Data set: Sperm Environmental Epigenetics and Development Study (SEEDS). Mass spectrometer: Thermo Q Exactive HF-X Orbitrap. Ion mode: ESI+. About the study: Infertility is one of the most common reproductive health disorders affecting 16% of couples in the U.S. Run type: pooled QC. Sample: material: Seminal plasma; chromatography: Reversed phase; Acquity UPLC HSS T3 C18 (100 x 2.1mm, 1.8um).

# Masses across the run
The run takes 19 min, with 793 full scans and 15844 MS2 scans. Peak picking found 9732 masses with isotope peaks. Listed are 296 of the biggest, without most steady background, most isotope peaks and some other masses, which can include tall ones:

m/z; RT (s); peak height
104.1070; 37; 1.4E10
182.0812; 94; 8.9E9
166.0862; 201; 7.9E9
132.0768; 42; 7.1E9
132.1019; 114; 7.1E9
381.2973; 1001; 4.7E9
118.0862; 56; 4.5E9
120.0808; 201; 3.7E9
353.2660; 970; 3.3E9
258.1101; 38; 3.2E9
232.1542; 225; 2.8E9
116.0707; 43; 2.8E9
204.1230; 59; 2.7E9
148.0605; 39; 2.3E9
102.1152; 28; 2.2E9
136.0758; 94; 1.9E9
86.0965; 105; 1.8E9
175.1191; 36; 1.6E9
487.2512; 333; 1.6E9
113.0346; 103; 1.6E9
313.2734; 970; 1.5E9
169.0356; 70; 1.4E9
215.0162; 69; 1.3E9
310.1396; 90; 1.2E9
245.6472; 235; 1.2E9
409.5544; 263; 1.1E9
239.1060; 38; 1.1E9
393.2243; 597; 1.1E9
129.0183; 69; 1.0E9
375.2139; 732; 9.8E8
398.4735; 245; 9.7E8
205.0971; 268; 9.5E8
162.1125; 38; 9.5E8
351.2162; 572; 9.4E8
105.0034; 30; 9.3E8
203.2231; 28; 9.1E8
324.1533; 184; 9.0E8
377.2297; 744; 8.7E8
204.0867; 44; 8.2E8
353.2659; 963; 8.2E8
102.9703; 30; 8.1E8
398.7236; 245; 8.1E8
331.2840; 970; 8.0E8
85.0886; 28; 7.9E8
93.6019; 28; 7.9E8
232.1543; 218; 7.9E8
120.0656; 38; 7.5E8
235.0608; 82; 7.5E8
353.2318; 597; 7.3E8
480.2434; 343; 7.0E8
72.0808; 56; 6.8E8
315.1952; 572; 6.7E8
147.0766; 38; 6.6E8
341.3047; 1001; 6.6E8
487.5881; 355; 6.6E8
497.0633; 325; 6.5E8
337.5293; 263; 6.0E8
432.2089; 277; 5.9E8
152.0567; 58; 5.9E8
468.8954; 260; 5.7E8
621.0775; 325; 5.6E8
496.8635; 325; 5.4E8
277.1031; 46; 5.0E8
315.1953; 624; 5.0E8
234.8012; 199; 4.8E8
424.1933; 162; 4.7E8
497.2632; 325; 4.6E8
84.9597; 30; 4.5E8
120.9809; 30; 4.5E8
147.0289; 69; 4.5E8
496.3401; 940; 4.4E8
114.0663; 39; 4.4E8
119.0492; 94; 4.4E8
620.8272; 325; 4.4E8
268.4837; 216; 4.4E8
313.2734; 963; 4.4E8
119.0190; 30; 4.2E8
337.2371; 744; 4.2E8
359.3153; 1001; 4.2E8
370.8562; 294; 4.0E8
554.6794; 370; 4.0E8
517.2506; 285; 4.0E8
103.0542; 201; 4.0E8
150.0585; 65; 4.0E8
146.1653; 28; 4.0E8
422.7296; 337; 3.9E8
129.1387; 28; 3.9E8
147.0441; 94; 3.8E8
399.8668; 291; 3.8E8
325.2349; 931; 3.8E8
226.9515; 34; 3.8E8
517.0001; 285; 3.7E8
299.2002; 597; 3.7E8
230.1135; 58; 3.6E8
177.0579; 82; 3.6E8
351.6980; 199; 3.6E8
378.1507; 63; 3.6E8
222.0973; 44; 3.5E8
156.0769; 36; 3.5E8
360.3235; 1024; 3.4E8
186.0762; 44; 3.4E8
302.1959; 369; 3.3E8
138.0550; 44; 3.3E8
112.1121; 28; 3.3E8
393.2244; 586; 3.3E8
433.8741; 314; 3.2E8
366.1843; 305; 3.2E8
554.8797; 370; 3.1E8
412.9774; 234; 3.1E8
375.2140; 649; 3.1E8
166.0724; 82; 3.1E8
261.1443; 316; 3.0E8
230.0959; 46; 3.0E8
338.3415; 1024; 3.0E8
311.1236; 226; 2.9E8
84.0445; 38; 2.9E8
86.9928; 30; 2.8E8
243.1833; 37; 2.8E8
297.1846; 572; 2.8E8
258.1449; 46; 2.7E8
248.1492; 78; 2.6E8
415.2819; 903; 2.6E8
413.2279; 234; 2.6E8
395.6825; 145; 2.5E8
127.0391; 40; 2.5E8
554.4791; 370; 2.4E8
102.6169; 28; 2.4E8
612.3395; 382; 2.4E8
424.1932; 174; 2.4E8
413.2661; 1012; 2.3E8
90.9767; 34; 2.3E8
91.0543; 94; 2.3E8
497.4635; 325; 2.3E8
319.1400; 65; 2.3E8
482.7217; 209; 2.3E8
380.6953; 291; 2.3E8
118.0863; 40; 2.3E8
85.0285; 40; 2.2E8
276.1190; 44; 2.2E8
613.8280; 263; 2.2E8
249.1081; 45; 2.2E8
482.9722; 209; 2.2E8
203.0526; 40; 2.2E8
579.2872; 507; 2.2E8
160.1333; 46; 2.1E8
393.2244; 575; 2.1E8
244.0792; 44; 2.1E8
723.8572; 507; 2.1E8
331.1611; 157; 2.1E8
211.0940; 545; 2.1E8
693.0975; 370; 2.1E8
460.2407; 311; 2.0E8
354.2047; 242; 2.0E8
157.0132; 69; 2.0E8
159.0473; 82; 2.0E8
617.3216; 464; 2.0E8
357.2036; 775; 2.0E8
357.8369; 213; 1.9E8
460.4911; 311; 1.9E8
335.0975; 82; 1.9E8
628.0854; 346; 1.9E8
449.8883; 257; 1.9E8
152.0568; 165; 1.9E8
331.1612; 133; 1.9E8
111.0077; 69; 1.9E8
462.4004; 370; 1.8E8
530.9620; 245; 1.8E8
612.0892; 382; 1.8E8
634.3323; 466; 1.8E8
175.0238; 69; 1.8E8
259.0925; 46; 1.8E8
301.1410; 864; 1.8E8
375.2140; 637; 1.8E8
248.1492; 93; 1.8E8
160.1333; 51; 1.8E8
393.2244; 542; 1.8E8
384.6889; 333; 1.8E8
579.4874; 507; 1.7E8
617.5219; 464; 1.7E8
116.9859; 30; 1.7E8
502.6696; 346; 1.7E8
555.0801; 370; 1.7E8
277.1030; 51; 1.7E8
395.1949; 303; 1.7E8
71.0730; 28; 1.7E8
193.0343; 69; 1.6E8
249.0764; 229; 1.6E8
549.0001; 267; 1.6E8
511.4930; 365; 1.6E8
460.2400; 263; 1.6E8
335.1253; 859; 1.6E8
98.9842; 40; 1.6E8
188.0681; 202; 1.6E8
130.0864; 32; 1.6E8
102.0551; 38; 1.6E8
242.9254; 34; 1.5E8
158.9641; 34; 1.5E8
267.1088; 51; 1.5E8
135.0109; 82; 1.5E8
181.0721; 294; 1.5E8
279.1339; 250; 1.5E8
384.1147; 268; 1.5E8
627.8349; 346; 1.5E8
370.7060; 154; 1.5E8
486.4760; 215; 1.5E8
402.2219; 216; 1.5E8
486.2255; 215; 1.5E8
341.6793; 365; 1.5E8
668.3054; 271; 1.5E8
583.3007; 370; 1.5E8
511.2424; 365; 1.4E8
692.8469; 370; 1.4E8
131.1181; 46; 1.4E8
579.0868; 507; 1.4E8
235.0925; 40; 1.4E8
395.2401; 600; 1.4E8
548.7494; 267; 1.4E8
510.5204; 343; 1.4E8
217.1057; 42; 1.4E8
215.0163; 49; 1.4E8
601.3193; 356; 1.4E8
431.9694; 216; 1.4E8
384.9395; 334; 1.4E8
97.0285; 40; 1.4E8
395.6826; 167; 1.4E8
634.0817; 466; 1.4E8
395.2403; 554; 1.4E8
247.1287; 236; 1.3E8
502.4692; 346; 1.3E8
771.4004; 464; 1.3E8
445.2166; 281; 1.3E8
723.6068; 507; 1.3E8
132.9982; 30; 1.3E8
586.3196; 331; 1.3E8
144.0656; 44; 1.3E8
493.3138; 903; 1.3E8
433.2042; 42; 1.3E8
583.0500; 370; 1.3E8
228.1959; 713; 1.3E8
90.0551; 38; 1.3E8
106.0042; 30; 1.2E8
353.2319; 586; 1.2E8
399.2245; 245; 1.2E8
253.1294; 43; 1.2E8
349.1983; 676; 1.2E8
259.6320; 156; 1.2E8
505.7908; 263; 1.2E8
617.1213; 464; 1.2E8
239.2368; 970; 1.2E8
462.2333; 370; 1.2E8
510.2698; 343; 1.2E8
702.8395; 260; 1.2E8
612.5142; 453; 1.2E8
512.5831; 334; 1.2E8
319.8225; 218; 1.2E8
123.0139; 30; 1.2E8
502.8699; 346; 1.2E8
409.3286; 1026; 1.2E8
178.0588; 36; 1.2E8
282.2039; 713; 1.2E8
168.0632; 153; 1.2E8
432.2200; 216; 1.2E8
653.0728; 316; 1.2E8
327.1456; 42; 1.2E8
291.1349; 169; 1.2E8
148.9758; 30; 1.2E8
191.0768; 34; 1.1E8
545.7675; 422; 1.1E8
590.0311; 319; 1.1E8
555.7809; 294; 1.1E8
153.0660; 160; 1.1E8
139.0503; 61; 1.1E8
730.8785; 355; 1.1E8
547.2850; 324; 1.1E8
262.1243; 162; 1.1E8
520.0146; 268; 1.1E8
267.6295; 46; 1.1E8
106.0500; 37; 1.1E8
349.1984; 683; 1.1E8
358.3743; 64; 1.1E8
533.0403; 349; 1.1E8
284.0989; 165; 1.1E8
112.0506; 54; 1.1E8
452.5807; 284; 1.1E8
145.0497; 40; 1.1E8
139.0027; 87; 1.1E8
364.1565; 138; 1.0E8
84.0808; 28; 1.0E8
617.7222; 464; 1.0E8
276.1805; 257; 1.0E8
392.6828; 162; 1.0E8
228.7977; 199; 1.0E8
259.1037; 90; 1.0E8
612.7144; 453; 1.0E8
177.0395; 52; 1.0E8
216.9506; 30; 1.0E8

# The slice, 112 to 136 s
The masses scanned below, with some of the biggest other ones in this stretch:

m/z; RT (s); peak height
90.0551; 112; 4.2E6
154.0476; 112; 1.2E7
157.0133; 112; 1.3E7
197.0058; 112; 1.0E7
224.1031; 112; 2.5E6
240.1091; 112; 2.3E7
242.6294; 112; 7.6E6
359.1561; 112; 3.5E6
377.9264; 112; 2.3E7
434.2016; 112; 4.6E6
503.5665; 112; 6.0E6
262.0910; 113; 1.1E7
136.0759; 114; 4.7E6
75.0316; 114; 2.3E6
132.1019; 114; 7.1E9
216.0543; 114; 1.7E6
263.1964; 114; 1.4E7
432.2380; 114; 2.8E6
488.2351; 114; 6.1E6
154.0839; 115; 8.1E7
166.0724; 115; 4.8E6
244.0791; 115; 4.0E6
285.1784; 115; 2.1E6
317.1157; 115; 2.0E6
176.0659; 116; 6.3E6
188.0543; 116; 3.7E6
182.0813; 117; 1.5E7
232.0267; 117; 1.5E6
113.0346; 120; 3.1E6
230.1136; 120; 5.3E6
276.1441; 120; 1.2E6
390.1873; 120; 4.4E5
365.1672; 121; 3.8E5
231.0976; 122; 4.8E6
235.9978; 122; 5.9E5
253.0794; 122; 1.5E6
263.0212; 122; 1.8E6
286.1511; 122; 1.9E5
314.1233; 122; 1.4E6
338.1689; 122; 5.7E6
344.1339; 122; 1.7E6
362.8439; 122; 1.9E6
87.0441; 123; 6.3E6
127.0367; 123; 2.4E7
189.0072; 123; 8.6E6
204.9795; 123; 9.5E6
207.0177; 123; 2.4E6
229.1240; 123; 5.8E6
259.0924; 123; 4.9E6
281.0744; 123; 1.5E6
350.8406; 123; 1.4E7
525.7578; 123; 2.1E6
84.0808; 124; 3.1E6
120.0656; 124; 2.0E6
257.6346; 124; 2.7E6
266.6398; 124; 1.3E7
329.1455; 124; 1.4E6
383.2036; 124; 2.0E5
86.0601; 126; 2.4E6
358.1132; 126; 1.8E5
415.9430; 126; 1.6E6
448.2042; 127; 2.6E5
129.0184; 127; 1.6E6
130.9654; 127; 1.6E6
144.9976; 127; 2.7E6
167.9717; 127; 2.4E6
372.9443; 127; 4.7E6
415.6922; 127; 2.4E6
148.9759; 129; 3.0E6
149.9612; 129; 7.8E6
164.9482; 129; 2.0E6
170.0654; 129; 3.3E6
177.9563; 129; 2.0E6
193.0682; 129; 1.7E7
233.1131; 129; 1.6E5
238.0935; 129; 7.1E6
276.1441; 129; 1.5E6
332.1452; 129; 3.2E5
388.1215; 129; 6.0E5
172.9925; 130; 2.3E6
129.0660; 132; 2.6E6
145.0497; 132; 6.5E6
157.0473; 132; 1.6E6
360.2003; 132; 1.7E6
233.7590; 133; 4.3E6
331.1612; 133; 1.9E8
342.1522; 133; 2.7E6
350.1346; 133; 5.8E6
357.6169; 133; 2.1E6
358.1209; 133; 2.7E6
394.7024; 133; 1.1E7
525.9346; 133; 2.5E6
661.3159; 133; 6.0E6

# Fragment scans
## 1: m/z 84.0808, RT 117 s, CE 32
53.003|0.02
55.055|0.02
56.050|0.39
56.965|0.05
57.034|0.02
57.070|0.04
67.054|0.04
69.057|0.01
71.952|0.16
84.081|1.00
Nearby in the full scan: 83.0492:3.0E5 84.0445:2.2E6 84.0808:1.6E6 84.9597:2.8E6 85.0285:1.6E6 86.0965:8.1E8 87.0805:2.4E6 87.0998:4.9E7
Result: The ion is C5H10N+. May be an in-source fragment. (p = 1.00).
Annotated peaks: m/z 55.055 C4H7+ (CH3N lost) | m/z 56.050 C3H6N+ (C2H4 lost) | m/z 57.070 C4H9+ (HCN lost) | m/z 67.054 C5H7+ (NH3 lost) | m/z 84.081 C5H10N+ (precursor)

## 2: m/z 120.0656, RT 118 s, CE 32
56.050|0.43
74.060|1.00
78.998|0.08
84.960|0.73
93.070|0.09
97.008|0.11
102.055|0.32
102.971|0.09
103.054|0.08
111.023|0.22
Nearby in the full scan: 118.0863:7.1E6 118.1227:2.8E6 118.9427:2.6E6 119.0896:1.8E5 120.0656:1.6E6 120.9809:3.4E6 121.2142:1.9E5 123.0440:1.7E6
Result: The ion is C4H10NO3+. (p = 1.00). Class: Carboxylic acids and derivatives. May be an in-source fragment.
Annotated peaks: m/z 56.050 C3H6N+ (CH2O2 + H2O lost) | m/z 74.060 C3H8NO+ (CH2O2 lost) | m/z 102.055 C4H8NO2+ (H2O lost)

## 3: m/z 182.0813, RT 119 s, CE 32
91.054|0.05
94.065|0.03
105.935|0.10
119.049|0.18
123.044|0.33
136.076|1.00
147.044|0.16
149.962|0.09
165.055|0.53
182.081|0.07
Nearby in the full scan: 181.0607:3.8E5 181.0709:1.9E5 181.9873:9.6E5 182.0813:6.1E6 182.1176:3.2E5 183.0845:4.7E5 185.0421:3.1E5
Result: Level 2: Tyrosine | C9H11NO3 | [M+H]+ | NC(Cc1ccc(O)cc1)C(=O)O.
Annotated peaks: m/z 91.054 C7H7+ (C2H5NO3 lost) | m/z 119.049 C8H7O+ (CH5NO2 lost) | m/z 123.044 C7H7O2+ (C2H5NO lost) | m/z 136.076 C8H10NO+ (CH2O2 lost) | m/z 147.044 C9H7O2+ (H2O + NH3 lost) | m/z 165.055 C9H9O3+ (NH3 lost) | m/z 182.081 C9H12NO3+ (precursor)

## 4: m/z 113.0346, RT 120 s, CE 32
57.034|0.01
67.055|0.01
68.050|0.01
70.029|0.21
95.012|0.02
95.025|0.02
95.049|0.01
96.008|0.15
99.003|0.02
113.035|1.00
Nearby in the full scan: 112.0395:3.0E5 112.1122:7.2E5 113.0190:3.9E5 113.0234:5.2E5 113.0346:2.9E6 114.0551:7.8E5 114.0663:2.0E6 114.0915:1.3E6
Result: Likely formula C4H4N2O2 ([M+H]+, ion C4H5N2O2+). (p = 0.98). Class: Diazines.
Annotated peaks: m/z 70.029 C3H4NO+ (HNCO lost) | m/z 95.025 C4H3N2O+ (H2O lost) | m/z 96.008 C4H2NO2+ (NH3 lost) | m/z 113.035 C4H5N2O2+ (precursor)
Ranked candidates for C4H4N2O2 [M+H]+: Uracil, O=c1cc[nH]c(=O)[nH]1 (0.39) | not listed (0.61)

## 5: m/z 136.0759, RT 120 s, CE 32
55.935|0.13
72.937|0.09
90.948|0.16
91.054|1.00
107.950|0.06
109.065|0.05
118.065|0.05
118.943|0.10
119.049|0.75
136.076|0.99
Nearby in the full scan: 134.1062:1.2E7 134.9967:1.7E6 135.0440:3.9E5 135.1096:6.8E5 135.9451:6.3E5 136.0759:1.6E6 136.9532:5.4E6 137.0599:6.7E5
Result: The ion is C8H10NO+. May be an in-source fragment. (p = 1.00).
Annotated peaks: m/z 91.054 C7H7+ (CH3NO lost) | m/z 109.065 C7H9O+ (HCN lost) | m/z 118.065 C8H8N+ (H2O lost) | m/z 119.049 C8H7O+ (NH3 lost) | m/z 136.076 C8H10NO+ (precursor)

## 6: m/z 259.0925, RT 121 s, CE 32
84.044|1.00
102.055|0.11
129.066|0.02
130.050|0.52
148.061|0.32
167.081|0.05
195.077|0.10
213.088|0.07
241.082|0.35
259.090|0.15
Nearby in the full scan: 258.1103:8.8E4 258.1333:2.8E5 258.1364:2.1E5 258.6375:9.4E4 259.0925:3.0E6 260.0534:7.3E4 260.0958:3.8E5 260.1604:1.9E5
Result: The ion is C10H15N2O6+. (p = 1.00). Class: Carboxylic acids and derivatives.
Annotated peaks: m/z 84.044 C4H6NO+ | m/z 102.055 C4H8NO2+ | m/z 130.050 C5H8NO3+ | m/z 148.061 C5H10NO4+ | m/z 167.081 C8H11N2O2+ (C2H4O4 lost) | m/z 195.077 C9H11N2O3+ (CH2O2 + H2O lost) | m/z 213.088 C9H13N2O4+ (CH2O2 lost) | m/z 241.082 C10H13N2O5+ (H2O lost) | m/z 259.090 C10H15N2O6+ (precursor)

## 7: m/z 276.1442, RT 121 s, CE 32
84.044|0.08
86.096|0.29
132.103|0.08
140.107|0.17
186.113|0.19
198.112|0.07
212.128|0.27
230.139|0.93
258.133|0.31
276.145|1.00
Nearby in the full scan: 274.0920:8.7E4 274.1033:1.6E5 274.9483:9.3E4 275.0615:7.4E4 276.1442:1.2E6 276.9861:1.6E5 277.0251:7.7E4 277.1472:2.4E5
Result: Level 3: related to the [M+H]+ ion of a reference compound, CC(C)CC(NC(C=O)C(O)C(O)C(O)CO)C(=O)O, with -H2O (-18.0106 Da). Ion formula C12H22NO6+. The link is tentative.
Annotated peaks: m/z 84.044 C4H6NO+ | m/z 86.096 C5H12N+ | m/z 132.103 C6H14NO2+ | m/z 140.107 C8H14NO+ | m/z 186.113 C9H16NO3+ (C3H6O3 lost) | m/z 198.112 C10H16NO3+ (C2H6O3 lost) | m/z 212.128 C11H18NO3+ (CH2O2 + H2O lost) | m/z 230.139 C11H20NO4+ (CH2O2 lost) | m/z 258.133 C12H20NO5+ (H2O lost) | m/z 276.145 C12H22NO6+ (precursor)

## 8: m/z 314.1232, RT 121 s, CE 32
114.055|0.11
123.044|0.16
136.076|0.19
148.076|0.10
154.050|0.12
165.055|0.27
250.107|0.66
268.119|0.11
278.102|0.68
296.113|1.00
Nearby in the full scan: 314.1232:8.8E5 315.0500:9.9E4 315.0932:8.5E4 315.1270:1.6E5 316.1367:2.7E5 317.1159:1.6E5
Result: Likely formula C14H19NO7 ([M+H]+, ion C14H20NO7+). (p = 0.98). Class: Carboxylic acids and derivatives.
Annotated peaks: m/z 114.055 C5H8NO2+ | m/z 123.044 C7H7O2+ | m/z 136.076 C8H10NO+ | m/z 148.076 C9H10NO+ | m/z 154.050 C7H8NO3+ | m/z 165.055 C9H9O3+ | m/z 250.107 C13H16NO4+ (CH2O2 + H2O lost) | m/z 278.102 C14H16NO5+ (2 H2O lost) | m/z 296.113 C14H18NO6+ (H2O lost)
Ranked candidates for C14H19NO7 [M+H]+: O=C(O)C(Cc1ccc(O)cc1)NCC1(O)OCC(O)C1O (in silico) (0.13) | O=C(O)C(Cc1ccc(O)cc1)NCC(=O)C(O)C(O)CO (in silico) (0.06) | not listed (0.81)

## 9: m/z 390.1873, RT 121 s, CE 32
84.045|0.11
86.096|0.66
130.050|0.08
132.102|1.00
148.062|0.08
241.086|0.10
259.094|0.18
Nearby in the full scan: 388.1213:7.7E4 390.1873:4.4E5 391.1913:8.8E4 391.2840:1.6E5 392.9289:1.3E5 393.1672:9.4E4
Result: Tentatively Glu-Glu-Ile, CCC(C)C(NC(=O)C(CCC(=O)O)NC(=O)C(N)CCC(=O)O)C(=O)O or a related isomer (C16H27N3O8, [M+H]+). (p = 0.50).
Annotated peaks: m/z 84.045 C4H6NO+ | m/z 86.096 C5H12N+ | m/z 130.050 C5H8NO3+ | m/z 132.102 C6H14NO2+ | m/z 241.086 C15H13O3+
Ranked candidates for C16H27N3O8 [M+H]+: Glu-Glu-Ile, CCC(C)C(NC(=O)C(CCC(=O)O)NC(=O)C(N)CCC(=O)O)C(=O)O (0.30) | Glu-Glu-Leu, CC(C)CC(NC(=O)C(CCC(=O)O)NC(=O)C(N)CCC(=O)O)C(=O)O (0.10) | Glu-Ile-Glu, CCC(C)C(NC(=O)C(N)CCC(=O)O)C(=O)NC(CCC(=O)O)C(=O)O (0.03) | not listed (0.57)

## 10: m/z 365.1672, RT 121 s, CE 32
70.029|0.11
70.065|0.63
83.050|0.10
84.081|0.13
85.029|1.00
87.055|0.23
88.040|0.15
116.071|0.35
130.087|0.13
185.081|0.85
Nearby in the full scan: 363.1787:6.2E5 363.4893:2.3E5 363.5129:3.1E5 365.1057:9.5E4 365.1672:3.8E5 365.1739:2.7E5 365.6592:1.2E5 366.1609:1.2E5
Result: Low-mass fragments fit 116.071 C5H10NO2+, 88.040 C3H6NO2+, 87.055 C3H7N2O+, 85.029 C4H5O2+, 84.081 C5H10N+, 83.050 C5H7O+, 70.065 C4H8N+. Often a marker: 70.065 (proline immonium); isomers are possible. The spectrum may be mixed.

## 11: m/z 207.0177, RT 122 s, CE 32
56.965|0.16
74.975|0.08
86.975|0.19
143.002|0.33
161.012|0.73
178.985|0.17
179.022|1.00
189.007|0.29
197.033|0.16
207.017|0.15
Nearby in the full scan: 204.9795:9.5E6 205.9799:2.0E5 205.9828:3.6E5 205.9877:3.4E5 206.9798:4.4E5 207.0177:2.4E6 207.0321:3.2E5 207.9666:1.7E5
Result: Probably not a sample metabolite as such: calcium adduct ion, CaC6H10NO3Na+. (p = 0.81)

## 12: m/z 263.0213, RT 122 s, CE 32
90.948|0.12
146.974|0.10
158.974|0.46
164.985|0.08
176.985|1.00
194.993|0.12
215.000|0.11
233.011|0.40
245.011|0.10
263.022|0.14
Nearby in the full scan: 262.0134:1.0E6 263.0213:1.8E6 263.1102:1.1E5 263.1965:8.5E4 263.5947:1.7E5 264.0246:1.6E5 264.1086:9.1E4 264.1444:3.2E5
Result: Probably not a sample metabolite as such: iron adduct ion, FeC9H14NO3Na+. (p = 0.81)

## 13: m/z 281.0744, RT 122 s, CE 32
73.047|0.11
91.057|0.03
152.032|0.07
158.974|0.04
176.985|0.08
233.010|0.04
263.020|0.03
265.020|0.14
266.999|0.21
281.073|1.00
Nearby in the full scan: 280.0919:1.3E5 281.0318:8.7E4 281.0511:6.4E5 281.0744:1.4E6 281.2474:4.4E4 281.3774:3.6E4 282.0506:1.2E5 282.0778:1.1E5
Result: Likely siloxane background ion. This scan alone may not settle the call. (p = 0.93)

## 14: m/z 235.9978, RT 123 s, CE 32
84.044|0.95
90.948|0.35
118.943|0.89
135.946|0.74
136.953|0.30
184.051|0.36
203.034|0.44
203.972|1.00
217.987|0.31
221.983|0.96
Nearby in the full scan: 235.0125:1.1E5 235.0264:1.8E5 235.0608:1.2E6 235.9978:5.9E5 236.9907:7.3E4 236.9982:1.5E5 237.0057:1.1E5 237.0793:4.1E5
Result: Likely inorganic or metal-containing ion. (p = 0.80)

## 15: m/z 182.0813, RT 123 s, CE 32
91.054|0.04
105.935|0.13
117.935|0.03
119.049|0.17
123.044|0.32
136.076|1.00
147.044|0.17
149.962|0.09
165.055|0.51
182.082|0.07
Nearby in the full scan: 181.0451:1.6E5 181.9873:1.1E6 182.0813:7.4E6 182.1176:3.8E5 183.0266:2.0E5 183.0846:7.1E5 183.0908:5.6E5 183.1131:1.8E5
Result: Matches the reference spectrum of Tyrosine. Formula C9H11NO3, ion [M+H]+, structure NC(Cc1ccc(O)cc1)C(=O)O. (Carboxylic acids and derivatives).
Annotated peaks: m/z 91.054 C7H7+ (C2H5NO3 lost) | m/z 119.049 C8H7O+ (CH5NO2 lost) | m/z 123.044 C7H7O2+ (C2H5NO lost) | m/z 136.076 C8H10NO+ (CH2O2 lost) | m/z 147.044 C9H7O2+ (H2O + NH3 lost) | m/z 165.055 C9H9O3+ (NH3 lost) | m/z 182.082 C9H12NO3+ (precursor)

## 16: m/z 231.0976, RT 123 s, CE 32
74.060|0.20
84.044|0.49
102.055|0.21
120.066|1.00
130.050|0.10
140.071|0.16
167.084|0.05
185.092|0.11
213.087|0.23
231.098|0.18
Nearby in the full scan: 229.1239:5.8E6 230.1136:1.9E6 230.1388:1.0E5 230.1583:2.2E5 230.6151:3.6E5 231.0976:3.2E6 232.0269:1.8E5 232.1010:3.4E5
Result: The ion is C9H15N2O5+. (p = 1.00).
Annotated peaks: m/z 74.060 C3H8NO+ | m/z 84.044 C4H6NO+ | m/z 102.055 C4H8NO2+ | m/z 120.066 C4H10NO3+ | m/z 130.050 C5H8NO3+ | m/z 140.071 C7H10NO2+ (C2H5NO3 lost) | m/z 185.092 C8H13N2O3+ (CH2O2 lost) | m/z 213.087 C9H13N2O4+ (H2O lost) | m/z 231.098 C9H15N2O5+ (precursor)
Ranked candidates: CC(O)C(NC(=O)C1CCC(=O)N1)C(=O)O as [M+H]+ (0.25) | Glu-Thr, CC(O)C(NC(=O)C(N)CCC(=O)O)C(=O)O as [M+H-H2O]+ (0.20) | gamma-glutamylthreonine, CC(O)C(NC(=O)CCC(N)C(=O)O)C(=O)O as [M+H-H2O]+ (0.04) | not listed (0.51)

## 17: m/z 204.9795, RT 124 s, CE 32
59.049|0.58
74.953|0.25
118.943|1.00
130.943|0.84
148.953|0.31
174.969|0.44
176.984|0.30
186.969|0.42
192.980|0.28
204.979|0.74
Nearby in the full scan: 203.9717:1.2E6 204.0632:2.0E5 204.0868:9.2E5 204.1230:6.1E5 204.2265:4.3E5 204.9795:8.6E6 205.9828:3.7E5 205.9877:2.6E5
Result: Likely inorganic or metal-containing ion. (p = 0.80)

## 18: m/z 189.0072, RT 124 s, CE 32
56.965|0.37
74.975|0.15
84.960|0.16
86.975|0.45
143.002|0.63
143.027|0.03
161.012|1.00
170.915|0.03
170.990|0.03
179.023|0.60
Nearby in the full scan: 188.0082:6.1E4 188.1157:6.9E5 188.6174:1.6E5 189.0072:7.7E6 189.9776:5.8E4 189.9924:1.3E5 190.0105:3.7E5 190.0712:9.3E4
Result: Probably not a sample metabolite as such: calcium adduct ion, CaC5H9O5+. (p = 0.87)

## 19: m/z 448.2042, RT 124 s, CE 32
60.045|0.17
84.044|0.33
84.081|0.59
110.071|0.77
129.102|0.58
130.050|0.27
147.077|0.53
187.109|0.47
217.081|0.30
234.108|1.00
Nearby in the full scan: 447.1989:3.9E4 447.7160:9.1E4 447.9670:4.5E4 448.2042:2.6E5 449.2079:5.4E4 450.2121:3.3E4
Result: Likely formula C17H29N5O9 ([M+H]+, ion C17H30N5O9+). (p = 0.97).
Annotated peaks: m/z 60.045 C2H6NO+ | m/z 84.044 C4H6NO+ | m/z 84.081 C5H10N+ | m/z 110.071 C5H8N3+ | m/z 129.102 C6H13N2O+ | m/z 130.050 C5H8NO3+ | m/z 147.077 C5H11N2O3+ | m/z 217.081 C6H11N5O4+• | m/z 234.108 C8H16N3O5+
Ranked candidates for C17H29N5O9 [M+H]+: CC(C)C(NC(=O)C(N)CC(=O)O)C(=O)NC(CO)C(=O)NC(CCC(N)=O)C(=O)O (in silico) (0.15) | not listed (0.85)

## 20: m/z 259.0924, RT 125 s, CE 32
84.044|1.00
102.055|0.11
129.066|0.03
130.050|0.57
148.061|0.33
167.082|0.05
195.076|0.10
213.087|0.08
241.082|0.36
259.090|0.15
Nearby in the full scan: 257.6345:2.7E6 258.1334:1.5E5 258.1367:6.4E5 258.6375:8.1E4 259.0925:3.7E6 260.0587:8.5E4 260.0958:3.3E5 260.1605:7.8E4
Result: The ion is C10H15N2O6+. (p = 1.00). Class: Carboxylic acids and derivatives.
Annotated peaks: m/z 84.044 C4H6NO+ | m/z 102.055 C4H8NO2+ | m/z 130.050 C5H8NO3+ | m/z 148.061 C5H10NO4+ | m/z 167.082 C8H11N2O2+ (C2H4O4 lost) | m/z 195.076 C9H11N2O3+ (CH2O2 + H2O lost) | m/z 213.087 C9H13N2O4+ (CH2O2 lost) | m/z 241.082 C10H13N2O5+ (H2O lost) | m/z 259.090 C10H15N2O6+ (precursor)

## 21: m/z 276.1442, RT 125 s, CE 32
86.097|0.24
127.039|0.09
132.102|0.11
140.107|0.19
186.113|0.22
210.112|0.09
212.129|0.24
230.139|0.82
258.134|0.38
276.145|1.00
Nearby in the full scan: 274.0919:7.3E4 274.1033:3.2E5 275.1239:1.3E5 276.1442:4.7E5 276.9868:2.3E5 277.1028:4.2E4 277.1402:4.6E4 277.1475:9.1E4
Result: Level 3: related to the [M+H]+ ion of a known compound, CC(C)CC(NC(C=O)C(O)C(O)C(O)CO)C(=O)O, with -H2O (-18.0106 Da). That gives C12H22NO6+. Treat the relationship as a lead only.
Annotated peaks: m/z 86.097 C5H12N+ | m/z 127.039 C6H7O3+ | m/z 132.102 C6H14NO2+ | m/z 140.107 C8H14NO+ | m/z 186.113 C9H16NO3+ (C3H6O3 lost) | m/z 210.112 C11H16NO3+ | m/z 212.129 C11H18NO3+ (CH2O2 + H2O lost) | m/z 230.139 C11H20NO4+ (CH2O2 lost) | m/z 258.134 C12H20NO5+ (H2O lost) | m/z 276.145 C12H22NO6+ (precursor)

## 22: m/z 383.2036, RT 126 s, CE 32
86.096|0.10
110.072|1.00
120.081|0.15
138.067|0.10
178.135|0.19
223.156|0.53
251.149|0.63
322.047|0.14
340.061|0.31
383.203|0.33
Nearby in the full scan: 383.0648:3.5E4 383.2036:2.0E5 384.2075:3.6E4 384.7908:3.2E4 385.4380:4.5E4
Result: Likely formula C16H26N6O5 ([M+H]+, ion C16H27N6O5+). (p = 0.97).
Annotated peaks: m/z 86.096 C5H12N+ | m/z 110.072 C5H8N3+ | m/z 120.081 C8H10N+ | m/z 138.067 C8H10O2+• | m/z 178.135 C12H18O+• | m/z 223.156 C11H19N4O+ | m/z 383.203 C16H27N6O5+ (precursor)

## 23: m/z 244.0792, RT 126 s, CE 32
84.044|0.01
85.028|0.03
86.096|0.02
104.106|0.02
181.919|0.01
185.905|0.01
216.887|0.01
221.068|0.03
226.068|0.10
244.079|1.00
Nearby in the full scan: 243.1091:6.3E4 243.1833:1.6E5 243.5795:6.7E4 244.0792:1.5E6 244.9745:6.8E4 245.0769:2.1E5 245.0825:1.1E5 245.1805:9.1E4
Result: The ion is C8H15NNaO6+. (p = 0.97).
Annotated peaks: m/z 84.044 C4H6NO+ | m/z 85.028 C4H5O2+ | m/z 86.096 C5H12N+ | m/z 104.106 C5H14NO+ | m/z 226.068 C8H13NNaO5+ (H2O lost) | m/z 244.079 C8H15NNaO6+ (precursor)

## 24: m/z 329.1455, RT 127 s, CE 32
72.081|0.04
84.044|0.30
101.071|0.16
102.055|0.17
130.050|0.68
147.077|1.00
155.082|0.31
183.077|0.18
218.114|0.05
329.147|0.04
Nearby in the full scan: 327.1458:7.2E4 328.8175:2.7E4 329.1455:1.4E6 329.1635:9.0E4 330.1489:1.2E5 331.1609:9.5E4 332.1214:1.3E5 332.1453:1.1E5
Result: The ion is C13H21N4O6+. (p = 1.00). Class: Polypeptides.
Annotated peaks: m/z 72.081 C4H10N+ | m/z 84.044 C4H6NO+ | m/z 101.071 C4H9N2O+ | m/z 102.055 C4H8NO2+ | m/z 130.050 C5H8NO3+ | m/z 147.077 C5H11N2O3+ | m/z 155.082 C7H11N2O2+ | m/z 183.077 C8H11N2O3+ | m/z 218.114 C8H16N3O4+ | m/z 329.147 C13H21N4O6+ (precursor)
Ranked candidates: CC(NC(=O)C1CCC(=O)N1)C(=O)NC(CCC(N)=O)C(=O)O as [M+H]+ (in silico) (0.08) | Glu-Ala-Gln, CC(NC(=O)C(N)CCC(=O)O)C(=O)NC(CCC(N)=O)C(=O)O as [M+H-H2O]+ (0.07) | not listed (0.85)

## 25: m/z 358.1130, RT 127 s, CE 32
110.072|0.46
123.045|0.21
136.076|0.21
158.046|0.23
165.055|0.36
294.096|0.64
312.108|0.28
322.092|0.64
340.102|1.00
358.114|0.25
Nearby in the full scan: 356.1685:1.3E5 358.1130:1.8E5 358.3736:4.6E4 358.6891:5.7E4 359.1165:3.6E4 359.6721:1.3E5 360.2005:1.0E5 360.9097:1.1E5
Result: Likely formula C15H19NO9 ([M+H]+, ion C15H20NO9+). (p = 0.97). Class: Carboxylic acids and derivatives.
Annotated peaks: m/z 136.076 C8H10NO+ | m/z 165.055 C9H9O3+ | m/z 312.108 C14H18NO7+ (CH2O2 lost) | m/z 322.092 C15H16NO7+ (2 H2O lost) | m/z 340.102 C15H18NO8+ (H2O lost) | m/z 358.114 C15H20NO9+ (precursor)

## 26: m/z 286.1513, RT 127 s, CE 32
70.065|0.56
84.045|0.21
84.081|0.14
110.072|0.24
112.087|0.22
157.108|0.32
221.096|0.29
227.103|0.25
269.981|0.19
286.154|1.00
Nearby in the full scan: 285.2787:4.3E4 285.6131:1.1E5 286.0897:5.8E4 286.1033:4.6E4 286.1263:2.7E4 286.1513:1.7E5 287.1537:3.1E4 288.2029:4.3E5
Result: Neutral losses: C5H7NO3 to 157.108. Low-mass fragments fit 157.108 C6H13N4O+, 112.087 C5H10N3+, 84.081 C5H10N+, 84.045 C4H6NO+, 70.065 C4H8N+. Often a marker: 84.081 (lysine or pipecolate immonium), 84.045 (glutamate or glutamine fragment), 70.065 (proline immonium); isomers are possible. The spectrum may be mixed.

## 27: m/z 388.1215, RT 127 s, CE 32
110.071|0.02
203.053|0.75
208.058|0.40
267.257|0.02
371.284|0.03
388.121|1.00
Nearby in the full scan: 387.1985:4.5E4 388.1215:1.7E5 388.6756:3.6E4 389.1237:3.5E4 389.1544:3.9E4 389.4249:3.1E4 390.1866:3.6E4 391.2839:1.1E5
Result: Likely formula C14H23NO10 ([M+Na]+, ion C14H23NNaO10+). (p = 0.95). Class: Organooxygen compounds.
Annotated peaks: m/z 203.053 C6H12NaO6+ | m/z 208.058 C8H11NNaO4+ | m/z 388.121 C14H23NNaO10+ (precursor)

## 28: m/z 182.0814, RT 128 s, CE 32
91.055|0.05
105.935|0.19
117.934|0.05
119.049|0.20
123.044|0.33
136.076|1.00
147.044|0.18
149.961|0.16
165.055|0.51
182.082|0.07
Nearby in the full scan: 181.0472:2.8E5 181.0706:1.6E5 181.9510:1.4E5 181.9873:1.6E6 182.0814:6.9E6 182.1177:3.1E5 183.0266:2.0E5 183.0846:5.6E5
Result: Level 2: Tyrosine | C9H11NO3 | [M+H]+ | NC(Cc1ccc(O)cc1)C(=O)O. Compound class: Organic acids and derivatives > Carboxylic acids and derivatives.
Annotated peaks: m/z 91.055 C7H7+ (C2H5NO3 lost) | m/z 119.049 C8H7O+ (CH5NO2 lost) | m/z 123.044 C7H7O2+ (C2H5NO lost) | m/z 136.076 C8H10NO+ (CH2O2 lost) | m/z 147.044 C9H7O2+ (H2O + NH3 lost) | m/z 165.055 C9H9O3+ (NH3 lost) | m/z 182.082 C9H12NO3+ (precursor)

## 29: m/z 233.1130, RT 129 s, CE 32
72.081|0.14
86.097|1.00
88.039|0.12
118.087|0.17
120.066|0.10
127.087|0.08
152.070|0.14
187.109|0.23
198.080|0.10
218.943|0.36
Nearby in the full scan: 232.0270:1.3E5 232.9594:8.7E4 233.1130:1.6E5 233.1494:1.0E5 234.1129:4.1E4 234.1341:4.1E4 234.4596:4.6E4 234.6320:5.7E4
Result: Likely formula C9H16N2O5 ([M+H]+, ion C9H17N2O5+). (p = 0.95). Class: Carboxylic acids and derivatives.
Annotated peaks: m/z 72.081 C4H10N+ | m/z 86.097 C5H12N+ | m/z 88.039 C3H6NO2+ | m/z 118.087 C5H12NO2+ | m/z 120.066 C4H10NO3+ | m/z 127.087 C6H11N2O+ | m/z 152.070 C8H10NO2+
Ranked candidates for C9H16N2O5 [M+H]+: Aspartyl-Valine, CC(C)C(NC(=O)C(N)CC(=O)O)C(=O)O (0.18) | not listed (0.82)

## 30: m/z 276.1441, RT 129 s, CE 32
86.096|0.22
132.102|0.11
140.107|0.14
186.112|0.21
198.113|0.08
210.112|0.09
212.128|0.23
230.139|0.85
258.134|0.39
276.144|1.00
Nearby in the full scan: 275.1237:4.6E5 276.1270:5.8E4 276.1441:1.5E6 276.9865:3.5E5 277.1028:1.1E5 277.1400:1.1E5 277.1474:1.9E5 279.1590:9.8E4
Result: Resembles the [M+H]+ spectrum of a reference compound (CC(C)CC(NC(C=O)C(O)C(O)C(O)CO)C(=O)O, m/z 294.1547); the precursor differs by -H2O. That gives C12H22NO6+. Probably water lost: an anhydro form, or an in-source dehydration ion of the same compound; the site is not known. The formula is firmer than the structure.
Annotated peaks: m/z 86.096 C5H12N+ | m/z 132.102 C6H14NO2+ | m/z 140.107 C8H14NO+ | m/z 186.112 C9H16NO3+ (C3H6O3 lost) | m/z 198.113 C10H16NO3+ (C2H6O3 lost) | m/z 210.112 C11H16NO3+ | m/z 212.128 C11H18NO3+ (CH2O2 + H2O lost) | m/z 230.139 C11H20NO4+ (CH2O2 lost) | m/z 258.134 C12H20NO5+ (H2O lost) | m/z 276.144 C12H22NO6+ (precursor)

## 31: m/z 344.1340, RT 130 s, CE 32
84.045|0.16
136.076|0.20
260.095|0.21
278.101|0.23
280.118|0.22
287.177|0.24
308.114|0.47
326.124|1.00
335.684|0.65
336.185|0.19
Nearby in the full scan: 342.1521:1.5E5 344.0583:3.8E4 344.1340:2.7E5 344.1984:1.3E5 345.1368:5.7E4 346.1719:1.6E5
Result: Likely formula C15H21NO8 ([M+H]+, ion C15H22NO8+). (p = 0.97). Class: Carboxylic acids and derivatives.
Annotated peaks: m/z 84.045 C4H6NO+ | m/z 136.076 C8H10NO+ | m/z 280.118 C14H18NO5+ (CH2O2 + H2O lost) | m/z 326.124 C15H20NO7+ (H2O lost)

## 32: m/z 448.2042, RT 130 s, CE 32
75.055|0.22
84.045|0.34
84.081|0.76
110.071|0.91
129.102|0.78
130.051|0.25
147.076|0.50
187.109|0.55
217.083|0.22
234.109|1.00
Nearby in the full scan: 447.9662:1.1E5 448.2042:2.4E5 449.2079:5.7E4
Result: Likely formula C17H29N5O9 ([M+H]+, ion C17H30N5O9+). (p = 0.96). Class: Polypeptides.
Annotated peaks: m/z 75.055 C2H7N2O+ | m/z 84.045 C4H6NO+ | m/z 84.081 C5H10N+ | m/z 110.071 C5H8N3+ | m/z 129.102 C6H13N2O+ | m/z 130.051 C5H8NO3+ | m/z 147.076 C5H11N2O3+ | m/z 187.109 C8H15N2O3+ | m/z 217.083 C8H13N2O5+ | m/z 234.109 C8H16N3O5+
Ranked candidates for C17H29N5O9 [M+H]+: CC(C)C(NC(=O)C(N)CC(=O)O)C(=O)NC(CO)C(=O)NC(CCC(N)=O)C(=O)O (in silico) (0.15) | not listed (0.85)

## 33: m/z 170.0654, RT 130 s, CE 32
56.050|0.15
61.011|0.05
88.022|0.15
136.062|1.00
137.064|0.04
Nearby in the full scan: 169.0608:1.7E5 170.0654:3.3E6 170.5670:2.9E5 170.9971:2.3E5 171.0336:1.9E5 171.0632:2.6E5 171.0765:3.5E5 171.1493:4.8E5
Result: Low-mass fragments fit 56.050 C3H6N+.

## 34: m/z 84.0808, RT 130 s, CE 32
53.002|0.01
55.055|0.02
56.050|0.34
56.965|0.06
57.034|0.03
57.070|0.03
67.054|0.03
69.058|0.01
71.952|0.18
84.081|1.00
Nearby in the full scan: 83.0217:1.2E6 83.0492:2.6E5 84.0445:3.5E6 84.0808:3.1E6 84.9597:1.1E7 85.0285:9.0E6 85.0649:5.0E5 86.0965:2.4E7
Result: The ion is C5H10N+. (p = 1.00).
Annotated peaks: m/z 55.055 C4H7+ (CH3N lost) | m/z 56.050 C3H6N+ (C2H4 lost) | m/z 57.070 C4H9+ (HCN lost) | m/z 67.054 C5H7+ (NH3 lost) | m/z 84.081 C5H10N+ (precursor)
Ranked candidates: Prolinol, OCC1CCCN1 as [M+H-H2O]+ (0.06) | piperidin-3-ol, OC1CCCNC1 as [M+H-H2O]+ (0.06) | Tetrahydropyridine, C1=CNCCC1 as [M+H]+ (0.05) | not listed (0.83)

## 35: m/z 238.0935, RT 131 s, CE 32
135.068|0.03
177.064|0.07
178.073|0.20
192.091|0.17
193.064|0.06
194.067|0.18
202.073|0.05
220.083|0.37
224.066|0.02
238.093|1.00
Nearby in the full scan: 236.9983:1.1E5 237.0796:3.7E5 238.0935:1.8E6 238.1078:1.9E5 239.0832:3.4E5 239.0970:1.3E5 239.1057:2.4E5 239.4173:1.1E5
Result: [M+H]+ of Biopterin (C9H11N5O3); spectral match. c1(N)nc(=O)c2nc(C(O)C(C)O)cnc2[nH]1.
Annotated peaks: m/z 177.064 C7H7N5O+• | m/z 178.073 C7H8N5O+ (C2H4O2 lost) | m/z 194.067 C7H8N5O2+ (C2H4O lost) | m/z 202.073 C9H8N5O+ (2 H2O lost) | m/z 220.083 C9H10N5O2+ (H2O lost) | m/z 238.093 C9H12N5O3+ (precursor)

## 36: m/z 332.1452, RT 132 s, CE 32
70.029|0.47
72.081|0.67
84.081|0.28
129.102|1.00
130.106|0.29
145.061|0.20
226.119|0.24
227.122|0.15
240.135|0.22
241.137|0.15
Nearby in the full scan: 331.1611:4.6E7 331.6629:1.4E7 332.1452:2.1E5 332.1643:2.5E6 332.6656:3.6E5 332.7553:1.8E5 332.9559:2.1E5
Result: Likely formula C13H21N3O7 ([M+H]+, ion C13H22N3O7+). (p = 0.97).
Annotated peaks: m/z 70.029 C3H4NO+ | m/z 72.081 C4H10N+ | m/z 84.081 C5H10N+ | m/z 129.102 C6H13N2O+ | m/z 145.061 C5H9N2O3+ | m/z 226.119 C10H16N3O3+

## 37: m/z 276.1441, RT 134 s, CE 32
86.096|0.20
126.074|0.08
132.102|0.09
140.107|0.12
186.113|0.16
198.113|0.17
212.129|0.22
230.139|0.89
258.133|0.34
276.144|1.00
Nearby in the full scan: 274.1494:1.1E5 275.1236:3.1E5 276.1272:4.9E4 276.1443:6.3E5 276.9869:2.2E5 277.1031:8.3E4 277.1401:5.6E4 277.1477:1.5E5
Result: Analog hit: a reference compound | CC(C)CC(NC(C=O)C(O)C(O)C(O)CO)C(=O)O | [M+H]+ | delta -18.0106 | -H2O. That gives C12H22NO6+. The scaffold is a hypothesis.
Annotated peaks: m/z 86.096 C5H12N+ | m/z 132.102 C6H14NO2+ | m/z 140.107 C8H14NO+ | m/z 186.113 C9H16NO3+ (C3H6O3 lost) | m/z 198.113 C10H16NO3+ (C2H6O3 lost) | m/z 212.129 C11H18NO3+ (CH2O2 + H2O lost) | m/z 230.139 C11H20NO4+ (CH2O2 lost) | m/z 258.133 C12H20NO5+ (H2O lost) | m/z 276.144 C12H22NO6+ (precursor)

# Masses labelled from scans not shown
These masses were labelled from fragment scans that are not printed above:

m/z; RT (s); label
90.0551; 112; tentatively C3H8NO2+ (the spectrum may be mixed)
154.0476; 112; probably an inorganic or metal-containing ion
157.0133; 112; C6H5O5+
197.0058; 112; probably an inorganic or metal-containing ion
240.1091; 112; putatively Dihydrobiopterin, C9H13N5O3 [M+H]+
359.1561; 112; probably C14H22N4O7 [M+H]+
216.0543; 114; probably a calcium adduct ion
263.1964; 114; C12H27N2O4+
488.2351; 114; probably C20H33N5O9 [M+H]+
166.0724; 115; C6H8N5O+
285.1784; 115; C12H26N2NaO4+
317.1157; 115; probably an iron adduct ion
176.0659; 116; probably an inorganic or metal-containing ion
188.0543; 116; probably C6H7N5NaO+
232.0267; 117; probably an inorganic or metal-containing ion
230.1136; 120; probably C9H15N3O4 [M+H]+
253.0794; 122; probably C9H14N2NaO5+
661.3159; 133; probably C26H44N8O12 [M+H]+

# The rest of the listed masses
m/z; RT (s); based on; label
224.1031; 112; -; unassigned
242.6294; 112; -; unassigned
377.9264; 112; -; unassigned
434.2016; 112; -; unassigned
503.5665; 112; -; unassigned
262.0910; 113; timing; probably [M+Na]+ of the molecule that gives 240.1091 (putatively Dihydrobiopterin)
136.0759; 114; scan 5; C8H10NO+
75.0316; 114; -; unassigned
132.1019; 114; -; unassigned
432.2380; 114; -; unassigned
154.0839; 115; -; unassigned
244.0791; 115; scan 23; C8H15NNaO6+
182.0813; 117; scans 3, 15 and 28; putatively Tyrosine, C9H11NO3 [M+H]+
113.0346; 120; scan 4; probably C4H4N2O2 [M+H]+
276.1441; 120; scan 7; C12H22NO6+
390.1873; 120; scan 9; tentatively Glu-Glu-Ile or an isomer, C16H27N3O8 [M+H]+
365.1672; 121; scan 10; unassigned
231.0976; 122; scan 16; C9H15N2O5+
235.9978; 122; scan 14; probably an inorganic or metal-containing ion
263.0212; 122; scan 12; probably an iron adduct ion
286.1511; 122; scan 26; unassigned
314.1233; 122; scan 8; probably C14H19NO7 [M+H]+
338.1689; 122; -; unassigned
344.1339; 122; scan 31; probably C15H21NO8 [M+H]+
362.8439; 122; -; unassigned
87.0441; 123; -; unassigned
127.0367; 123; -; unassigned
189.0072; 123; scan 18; probably a calcium adduct ion
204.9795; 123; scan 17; probably an inorganic or metal-containing ion
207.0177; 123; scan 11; probably a calcium adduct ion
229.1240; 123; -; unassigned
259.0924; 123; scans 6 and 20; C10H15N2O6+
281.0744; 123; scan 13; probably a siloxane background ion
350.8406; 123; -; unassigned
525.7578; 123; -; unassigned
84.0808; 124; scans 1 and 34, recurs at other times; C5H10N+ (perhaps background, or a peak's tail)
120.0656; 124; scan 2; C4H10NO3+
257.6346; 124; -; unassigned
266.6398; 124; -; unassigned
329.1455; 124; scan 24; C13H21N4O6+
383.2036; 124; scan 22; probably C16H26N6O5 [M+H]+
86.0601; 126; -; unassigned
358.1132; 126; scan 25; probably C15H19NO9 [M+H]+
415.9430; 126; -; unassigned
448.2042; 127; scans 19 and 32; probably C17H29N5O9 [M+H]+
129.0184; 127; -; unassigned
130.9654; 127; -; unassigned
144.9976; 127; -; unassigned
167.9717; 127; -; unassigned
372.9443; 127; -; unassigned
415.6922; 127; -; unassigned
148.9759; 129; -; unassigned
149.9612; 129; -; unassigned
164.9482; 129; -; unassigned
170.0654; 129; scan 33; unassigned
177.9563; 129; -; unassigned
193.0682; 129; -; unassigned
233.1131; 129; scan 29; probably C9H16N2O5 [M+H]+
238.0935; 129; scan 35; putatively Biopterin, C9H11N5O3 [M+H]+
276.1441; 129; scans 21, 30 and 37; C12H22NO6+
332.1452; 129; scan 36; probably C13H21N3O7 [M+H]+
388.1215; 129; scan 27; probably C14H23NO10 [M+Na]+
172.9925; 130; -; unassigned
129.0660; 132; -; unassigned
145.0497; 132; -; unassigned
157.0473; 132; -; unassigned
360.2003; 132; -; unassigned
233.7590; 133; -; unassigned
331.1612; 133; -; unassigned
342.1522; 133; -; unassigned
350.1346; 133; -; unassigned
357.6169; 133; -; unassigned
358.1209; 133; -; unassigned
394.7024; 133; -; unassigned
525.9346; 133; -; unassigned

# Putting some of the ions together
- At 112 s, 2 masses probably come from one molecule, putatively Dihydrobiopterin (C9H13N5O3): 240.1091 [M+H]+ and 262.0910 [M+Na]+.